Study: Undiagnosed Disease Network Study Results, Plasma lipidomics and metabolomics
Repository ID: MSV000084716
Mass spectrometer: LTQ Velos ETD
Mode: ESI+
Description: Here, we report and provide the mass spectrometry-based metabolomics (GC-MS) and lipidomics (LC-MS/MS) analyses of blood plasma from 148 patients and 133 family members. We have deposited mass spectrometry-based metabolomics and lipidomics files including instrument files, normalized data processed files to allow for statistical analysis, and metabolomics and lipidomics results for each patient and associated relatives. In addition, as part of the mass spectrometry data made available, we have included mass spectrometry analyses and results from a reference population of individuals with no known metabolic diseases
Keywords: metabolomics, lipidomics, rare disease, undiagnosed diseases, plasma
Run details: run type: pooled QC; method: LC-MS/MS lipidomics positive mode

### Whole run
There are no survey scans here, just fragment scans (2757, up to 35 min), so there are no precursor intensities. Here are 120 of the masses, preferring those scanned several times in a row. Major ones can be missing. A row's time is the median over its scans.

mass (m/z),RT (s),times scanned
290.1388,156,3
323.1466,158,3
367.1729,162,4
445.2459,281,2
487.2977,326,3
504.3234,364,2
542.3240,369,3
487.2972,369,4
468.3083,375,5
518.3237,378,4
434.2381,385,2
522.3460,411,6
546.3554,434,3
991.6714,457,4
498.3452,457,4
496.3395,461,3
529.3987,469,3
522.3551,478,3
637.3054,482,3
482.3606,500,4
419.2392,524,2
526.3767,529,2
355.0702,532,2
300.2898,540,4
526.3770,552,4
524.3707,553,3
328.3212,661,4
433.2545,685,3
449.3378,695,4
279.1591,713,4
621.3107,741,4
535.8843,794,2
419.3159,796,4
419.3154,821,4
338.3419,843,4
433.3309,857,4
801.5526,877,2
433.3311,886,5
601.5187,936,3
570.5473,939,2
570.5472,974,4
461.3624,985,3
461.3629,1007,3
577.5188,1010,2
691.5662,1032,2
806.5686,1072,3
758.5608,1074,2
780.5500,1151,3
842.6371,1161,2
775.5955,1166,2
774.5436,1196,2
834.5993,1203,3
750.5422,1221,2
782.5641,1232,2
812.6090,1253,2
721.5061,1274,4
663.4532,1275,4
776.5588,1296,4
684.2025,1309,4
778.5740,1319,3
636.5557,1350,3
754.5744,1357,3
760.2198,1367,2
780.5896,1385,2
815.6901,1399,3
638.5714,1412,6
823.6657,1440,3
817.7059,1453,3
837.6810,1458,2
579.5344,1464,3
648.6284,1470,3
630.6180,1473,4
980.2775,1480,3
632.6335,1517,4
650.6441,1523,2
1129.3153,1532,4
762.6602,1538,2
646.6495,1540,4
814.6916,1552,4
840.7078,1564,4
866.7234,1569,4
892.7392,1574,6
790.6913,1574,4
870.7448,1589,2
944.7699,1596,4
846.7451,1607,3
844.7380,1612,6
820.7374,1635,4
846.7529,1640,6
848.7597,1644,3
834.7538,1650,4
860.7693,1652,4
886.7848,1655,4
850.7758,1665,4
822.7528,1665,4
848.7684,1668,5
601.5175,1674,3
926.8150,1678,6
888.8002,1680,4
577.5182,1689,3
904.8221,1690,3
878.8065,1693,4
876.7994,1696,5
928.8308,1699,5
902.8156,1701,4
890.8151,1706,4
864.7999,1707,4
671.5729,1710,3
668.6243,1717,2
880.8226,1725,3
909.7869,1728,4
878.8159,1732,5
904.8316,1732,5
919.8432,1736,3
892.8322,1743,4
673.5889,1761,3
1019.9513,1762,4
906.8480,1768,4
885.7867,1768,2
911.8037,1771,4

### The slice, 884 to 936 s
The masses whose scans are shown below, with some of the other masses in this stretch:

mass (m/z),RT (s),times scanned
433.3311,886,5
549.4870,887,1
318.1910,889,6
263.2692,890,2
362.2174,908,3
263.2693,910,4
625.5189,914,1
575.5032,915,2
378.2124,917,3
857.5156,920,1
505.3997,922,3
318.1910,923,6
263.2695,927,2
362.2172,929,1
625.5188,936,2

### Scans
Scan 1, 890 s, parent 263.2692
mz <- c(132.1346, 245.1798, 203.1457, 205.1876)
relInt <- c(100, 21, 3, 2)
Tentative composition C14H35N2O2+. This scan alone may not settle the call. Some main peaks are unassigned, so the spectrum may be mixed.

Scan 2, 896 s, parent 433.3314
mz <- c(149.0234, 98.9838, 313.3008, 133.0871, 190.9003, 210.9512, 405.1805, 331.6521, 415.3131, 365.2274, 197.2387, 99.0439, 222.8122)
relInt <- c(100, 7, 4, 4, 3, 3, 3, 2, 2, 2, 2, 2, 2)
Likely formula C27H44O4 ([M+H]+, ion C27H45O4+). Class: Benzene and substituted derivatives. This scan alone may not settle the call.
Assigned peaks: 149.0234 = C8H5O3+

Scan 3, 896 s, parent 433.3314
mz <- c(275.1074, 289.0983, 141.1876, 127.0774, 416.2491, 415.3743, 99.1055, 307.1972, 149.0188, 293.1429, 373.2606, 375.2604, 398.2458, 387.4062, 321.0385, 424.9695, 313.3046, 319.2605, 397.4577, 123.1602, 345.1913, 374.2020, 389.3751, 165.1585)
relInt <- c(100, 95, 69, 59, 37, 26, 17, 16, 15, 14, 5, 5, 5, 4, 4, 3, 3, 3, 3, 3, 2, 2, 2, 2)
Tentative composition C27H45O4+. This scan alone may not settle the call. Some main peaks are unassigned, so the spectrum may be mixed.

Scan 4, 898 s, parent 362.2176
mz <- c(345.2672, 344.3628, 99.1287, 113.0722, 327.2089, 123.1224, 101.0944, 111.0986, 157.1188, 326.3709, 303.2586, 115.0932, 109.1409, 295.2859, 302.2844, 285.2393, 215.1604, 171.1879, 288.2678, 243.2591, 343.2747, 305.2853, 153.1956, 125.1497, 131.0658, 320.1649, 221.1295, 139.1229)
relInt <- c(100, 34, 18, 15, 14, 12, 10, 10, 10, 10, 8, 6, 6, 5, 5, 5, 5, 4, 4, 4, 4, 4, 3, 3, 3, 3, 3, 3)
Tentative composition C17H32NO7+. This scan alone may not settle the call.

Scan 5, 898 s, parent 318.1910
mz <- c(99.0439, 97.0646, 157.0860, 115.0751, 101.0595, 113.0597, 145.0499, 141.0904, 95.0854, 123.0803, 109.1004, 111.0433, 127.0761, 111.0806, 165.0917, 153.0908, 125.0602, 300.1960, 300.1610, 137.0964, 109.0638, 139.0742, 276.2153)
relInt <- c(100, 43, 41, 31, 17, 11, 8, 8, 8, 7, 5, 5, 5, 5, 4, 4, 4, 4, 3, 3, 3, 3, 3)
Likely formula C15H24O6 ([M+NH4]+, ion C15H28NO6+).
Assigned peaks: 95.0854 = C7H11+; 97.0646 = C6H9O+; 99.0439 = C5H7O2+; 101.0595 = C5H9O2+; 109.1004 = C8H13+; 111.0433 = C6H7O2+; 111.0806 = C7H11O+; 113.0597 = C6H9O2+; 115.0751 = C6H11O2+; 123.0803 = C8H11O+; 125.0602 = C7H9O2+; 127.0761 = C7H11O2+; 141.0904 = C8H13O2+; 145.0499 = C6H9O4+; 153.0908 = C9H13O2+; 157.0860 = C8H13O3+; 165.0917 = C10H13O2+
Structure candidates for C15H24O6 [M+NH4]+, most likely first: CC=COC1C(C2COC(C)(C)O2)OC2OC(C)(C)OC21, p=0.11; none of these, p=0.89

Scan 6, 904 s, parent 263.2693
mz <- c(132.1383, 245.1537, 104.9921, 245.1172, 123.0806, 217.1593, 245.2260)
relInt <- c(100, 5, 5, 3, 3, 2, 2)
Tentative composition C14H35N2O2+.
Assigned peaks: 132.1383 = C7H18NO+

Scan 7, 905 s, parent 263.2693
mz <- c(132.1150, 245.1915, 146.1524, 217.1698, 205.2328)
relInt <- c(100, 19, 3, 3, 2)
Tentative composition C14H35N2O2+. This scan alone may not settle the call.

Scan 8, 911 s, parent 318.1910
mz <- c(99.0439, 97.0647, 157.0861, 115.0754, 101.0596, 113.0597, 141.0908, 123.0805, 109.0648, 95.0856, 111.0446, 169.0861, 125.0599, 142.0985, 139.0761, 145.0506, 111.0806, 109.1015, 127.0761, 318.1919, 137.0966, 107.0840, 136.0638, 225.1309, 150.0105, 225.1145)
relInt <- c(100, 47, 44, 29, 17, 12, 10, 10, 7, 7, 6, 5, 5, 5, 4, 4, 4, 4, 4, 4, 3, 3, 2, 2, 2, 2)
Likely formula C15H24O6 ([M+NH4]+, ion C15H28NO6+).
Assigned peaks: 95.0856 = C7H11+; 97.0647 = C6H9O+; 99.0439 = C5H7O2+; 101.0596 = C5H9O2+; 109.0648 = C7H9O+; 109.1015 = C8H13+; 111.0446 = C6H7O2+; 111.0806 = C7H11O+; 113.0597 = C6H9O2+; 115.0754 = C6H11O2+; 123.0805 = C8H11O+; 125.0599 = C7H9O2+; 127.0761 = C7H11O2+; 139.0761 = C8H11O2+; 141.0908 = C8H13O2+; 157.0861 = C8H13O3+; 169.0861 = C9H13O3+; 318.1919 = precursor
Structure candidates for C15H24O6 [M+NH4]+, most likely first: CC=COC1C(C2COC(C)(C)O2)OC2OC(C)(C)OC21, p=0.11; none of these, p=0.89

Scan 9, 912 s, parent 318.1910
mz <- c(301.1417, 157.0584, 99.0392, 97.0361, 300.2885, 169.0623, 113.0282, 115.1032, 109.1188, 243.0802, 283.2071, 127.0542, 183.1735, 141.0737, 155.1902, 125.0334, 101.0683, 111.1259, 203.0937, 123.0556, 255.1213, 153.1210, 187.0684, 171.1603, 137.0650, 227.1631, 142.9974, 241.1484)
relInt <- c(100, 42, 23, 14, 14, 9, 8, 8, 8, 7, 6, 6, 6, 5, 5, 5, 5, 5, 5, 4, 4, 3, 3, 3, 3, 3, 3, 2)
Composition C15H28NO6+; not identified further. This scan alone may not settle the call. Some main peaks are unassigned, so the spectrum may be mixed.

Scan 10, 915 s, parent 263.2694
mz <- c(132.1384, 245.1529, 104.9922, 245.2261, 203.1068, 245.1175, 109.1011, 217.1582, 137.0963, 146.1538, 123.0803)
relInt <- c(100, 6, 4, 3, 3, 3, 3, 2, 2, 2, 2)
Tentative composition C14H35N2O2+.
Assigned peaks: 132.1384 = C7H18NO+

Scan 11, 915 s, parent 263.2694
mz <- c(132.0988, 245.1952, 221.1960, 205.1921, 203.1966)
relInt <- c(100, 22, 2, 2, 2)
Tentative composition C14H35N2O2+. This scan alone may not settle the call. Some main peaks are unassigned, so the spectrum may be mixed.

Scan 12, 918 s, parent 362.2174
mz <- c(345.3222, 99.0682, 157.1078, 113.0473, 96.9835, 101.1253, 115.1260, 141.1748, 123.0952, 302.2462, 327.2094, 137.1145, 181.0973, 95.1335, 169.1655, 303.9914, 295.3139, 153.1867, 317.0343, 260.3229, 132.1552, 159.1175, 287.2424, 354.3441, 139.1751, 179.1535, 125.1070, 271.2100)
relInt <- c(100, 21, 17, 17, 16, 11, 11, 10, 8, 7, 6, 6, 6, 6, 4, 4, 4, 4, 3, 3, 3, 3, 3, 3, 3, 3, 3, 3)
Composition C17H32NO7+; not identified further. This scan alone may not settle the call.

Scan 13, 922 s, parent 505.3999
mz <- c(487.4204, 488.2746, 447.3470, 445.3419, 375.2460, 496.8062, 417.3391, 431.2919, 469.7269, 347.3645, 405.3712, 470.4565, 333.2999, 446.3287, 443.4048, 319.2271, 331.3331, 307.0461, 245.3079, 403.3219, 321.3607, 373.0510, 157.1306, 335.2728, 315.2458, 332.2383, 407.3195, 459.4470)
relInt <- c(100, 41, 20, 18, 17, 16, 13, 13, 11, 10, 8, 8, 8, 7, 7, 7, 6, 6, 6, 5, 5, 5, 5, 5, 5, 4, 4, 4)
Tentative composition C30H53N2O4+. This scan alone may not settle the call.

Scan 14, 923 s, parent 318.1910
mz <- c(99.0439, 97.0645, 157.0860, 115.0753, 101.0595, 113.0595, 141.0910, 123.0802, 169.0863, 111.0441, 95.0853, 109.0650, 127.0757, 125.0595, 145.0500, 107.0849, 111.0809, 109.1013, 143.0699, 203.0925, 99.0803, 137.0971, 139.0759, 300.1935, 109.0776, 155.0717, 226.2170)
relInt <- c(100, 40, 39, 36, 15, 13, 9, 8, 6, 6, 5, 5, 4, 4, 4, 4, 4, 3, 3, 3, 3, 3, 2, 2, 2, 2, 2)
Likely formula C15H24O6 ([M+NH4]+, ion C15H28NO6+).
Assigned peaks: 95.0853 = C7H11+; 97.0645 = C6H9O+; 99.0439 = C5H7O2+; 101.0595 = C5H9O2+; 109.0650 = C7H9O+; 111.0441 = C6H7O2+; 113.0595 = C6H9O2+; 115.0753 = C6H11O2+; 123.0802 = C8H11O+; 125.0595 = C7H9O2+; 127.0757 = C7H11O2+; 141.0910 = C8H13O2+; 145.0500 = C6H9O4+; 157.0860 = C8H13O3+; 169.0863 = C9H13O3+
Structure candidates for C15H24O6 [M+NH4]+, most likely first: CC=COC1C(C2COC(C)(C)O2)OC2OC(C)(C)OC21, p=0.11; none of these, p=0.89

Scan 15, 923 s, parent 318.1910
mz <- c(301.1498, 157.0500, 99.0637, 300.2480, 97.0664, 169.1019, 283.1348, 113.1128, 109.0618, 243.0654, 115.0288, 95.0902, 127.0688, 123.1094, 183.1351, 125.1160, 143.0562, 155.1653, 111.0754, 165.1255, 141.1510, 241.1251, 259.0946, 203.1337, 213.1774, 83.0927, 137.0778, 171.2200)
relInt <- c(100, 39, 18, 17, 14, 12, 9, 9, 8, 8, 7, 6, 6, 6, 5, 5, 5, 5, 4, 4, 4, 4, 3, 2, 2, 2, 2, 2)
Composition C15H28NO6+; not identified further. This scan alone may not settle the call.

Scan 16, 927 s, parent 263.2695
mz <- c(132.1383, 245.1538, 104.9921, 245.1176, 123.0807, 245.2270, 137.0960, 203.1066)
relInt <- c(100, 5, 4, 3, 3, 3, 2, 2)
Tentative composition C14H35N2O2+.
Assigned peaks: 132.1383 = C7H18NO+

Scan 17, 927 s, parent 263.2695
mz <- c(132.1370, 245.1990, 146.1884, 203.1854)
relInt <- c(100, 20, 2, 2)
Tentative composition C14H35N2O2+. This scan alone may not settle the call.

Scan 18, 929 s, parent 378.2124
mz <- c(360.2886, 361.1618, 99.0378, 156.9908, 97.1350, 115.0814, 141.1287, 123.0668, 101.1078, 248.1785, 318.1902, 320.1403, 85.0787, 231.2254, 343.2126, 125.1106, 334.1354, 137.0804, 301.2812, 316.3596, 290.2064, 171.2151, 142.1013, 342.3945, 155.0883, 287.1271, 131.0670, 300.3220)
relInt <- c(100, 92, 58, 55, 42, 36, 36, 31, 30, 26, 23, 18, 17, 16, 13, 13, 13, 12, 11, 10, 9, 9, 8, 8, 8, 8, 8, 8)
By mass alone: 123.0668 C5H7N4+, 101.1078 C5H13N2+.

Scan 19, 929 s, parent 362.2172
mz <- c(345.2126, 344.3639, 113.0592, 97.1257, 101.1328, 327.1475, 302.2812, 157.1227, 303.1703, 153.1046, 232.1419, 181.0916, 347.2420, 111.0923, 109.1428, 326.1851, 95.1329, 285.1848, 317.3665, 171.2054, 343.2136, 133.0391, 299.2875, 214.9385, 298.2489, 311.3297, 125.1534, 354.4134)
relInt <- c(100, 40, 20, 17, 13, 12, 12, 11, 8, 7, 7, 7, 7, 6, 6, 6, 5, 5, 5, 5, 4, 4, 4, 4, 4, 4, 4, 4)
Composition C17H32NO7+; not identified further. This scan alone may not settle the call.

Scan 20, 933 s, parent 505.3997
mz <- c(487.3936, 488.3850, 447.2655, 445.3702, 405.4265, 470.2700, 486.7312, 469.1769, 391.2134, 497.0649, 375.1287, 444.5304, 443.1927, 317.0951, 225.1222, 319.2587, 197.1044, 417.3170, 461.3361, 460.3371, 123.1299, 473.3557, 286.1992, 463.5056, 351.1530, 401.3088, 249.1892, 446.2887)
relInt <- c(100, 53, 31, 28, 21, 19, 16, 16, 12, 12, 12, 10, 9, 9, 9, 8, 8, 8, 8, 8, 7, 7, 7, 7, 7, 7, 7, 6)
Tentative composition C30H53N2O4+. This scan alone may not settle the call.

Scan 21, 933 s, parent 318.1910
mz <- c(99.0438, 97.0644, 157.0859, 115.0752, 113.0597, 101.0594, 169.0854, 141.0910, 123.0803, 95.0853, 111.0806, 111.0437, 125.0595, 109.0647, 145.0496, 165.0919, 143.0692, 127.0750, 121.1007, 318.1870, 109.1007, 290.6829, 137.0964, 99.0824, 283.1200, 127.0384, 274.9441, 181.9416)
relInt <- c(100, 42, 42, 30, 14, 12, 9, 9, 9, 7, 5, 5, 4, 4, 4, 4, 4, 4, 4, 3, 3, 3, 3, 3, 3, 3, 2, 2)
Likely formula C15H24O6 ([M+NH4]+, ion C15H28NO6+).
Assigned peaks: 95.0853 = C7H11+; 97.0644 = C6H9O+; 99.0438 = C5H7O2+; 101.0594 = C5H9O2+; 109.0647 = C7H9O+; 111.0437 = C6H7O2+; 111.0806 = C7H11O+; 113.0597 = C6H9O2+; 115.0752 = C6H11O2+; 123.0803 = C8H11O+; 125.0595 = C7H9O2+; 141.0910 = C8H13O2+; 145.0496 = C6H9O4+; 157.0859 = C8H13O3+; 165.0919 = C10H13O2+; 169.0854 = C9H13O3+
Structure candidates for C15H24O6 [M+NH4]+, most likely first: CC=COC1C(C2COC(C)(C)O2)OC2OC(C)(C)OC21, p=0.11; none of these, p=0.89

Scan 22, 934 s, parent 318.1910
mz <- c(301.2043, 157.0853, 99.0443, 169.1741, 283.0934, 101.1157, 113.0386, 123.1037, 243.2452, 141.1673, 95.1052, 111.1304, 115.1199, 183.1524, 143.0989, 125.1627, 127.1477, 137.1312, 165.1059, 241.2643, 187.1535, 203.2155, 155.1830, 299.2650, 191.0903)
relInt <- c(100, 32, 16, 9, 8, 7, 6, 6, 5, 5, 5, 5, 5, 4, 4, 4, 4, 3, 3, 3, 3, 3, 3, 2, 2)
Composition C15H28NO6+; not identified further. This scan alone may not settle the call.

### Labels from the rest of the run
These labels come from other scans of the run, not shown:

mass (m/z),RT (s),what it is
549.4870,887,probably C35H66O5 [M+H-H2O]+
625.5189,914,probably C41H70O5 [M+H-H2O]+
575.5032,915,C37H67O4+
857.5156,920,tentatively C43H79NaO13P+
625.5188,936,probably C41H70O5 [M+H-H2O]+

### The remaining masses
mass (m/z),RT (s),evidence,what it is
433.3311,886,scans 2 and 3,probably C27H44O4 [M+H]+
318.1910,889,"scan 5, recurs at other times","probably C15H24O6 [M+NH4]+ (perhaps background, or a peak's tail)"
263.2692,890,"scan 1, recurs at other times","tentatively C14H35N2O2+ (the spectrum may be mixed) (perhaps background, or a peak's tail)"
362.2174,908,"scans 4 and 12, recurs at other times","tentatively C17H32NO7+ (perhaps background, or a peak's tail)"
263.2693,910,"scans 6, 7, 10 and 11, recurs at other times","tentatively C14H35N2O2+ (perhaps background, or a peak's tail)"
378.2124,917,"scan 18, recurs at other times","not assigned (perhaps background, or a peak's tail)"
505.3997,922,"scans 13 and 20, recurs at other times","tentatively C30H53N2O4+ (perhaps background, or a peak's tail)"
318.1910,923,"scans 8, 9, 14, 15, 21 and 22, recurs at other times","probably C15H24O6 [M+NH4]+ (perhaps background, or a peak's tail)"
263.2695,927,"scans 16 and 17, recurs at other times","tentatively C14H35N2O2+ (perhaps background, or a peak's tail)"
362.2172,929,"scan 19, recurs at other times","probably C17H32NO7+ (perhaps background, or a peak's tail)"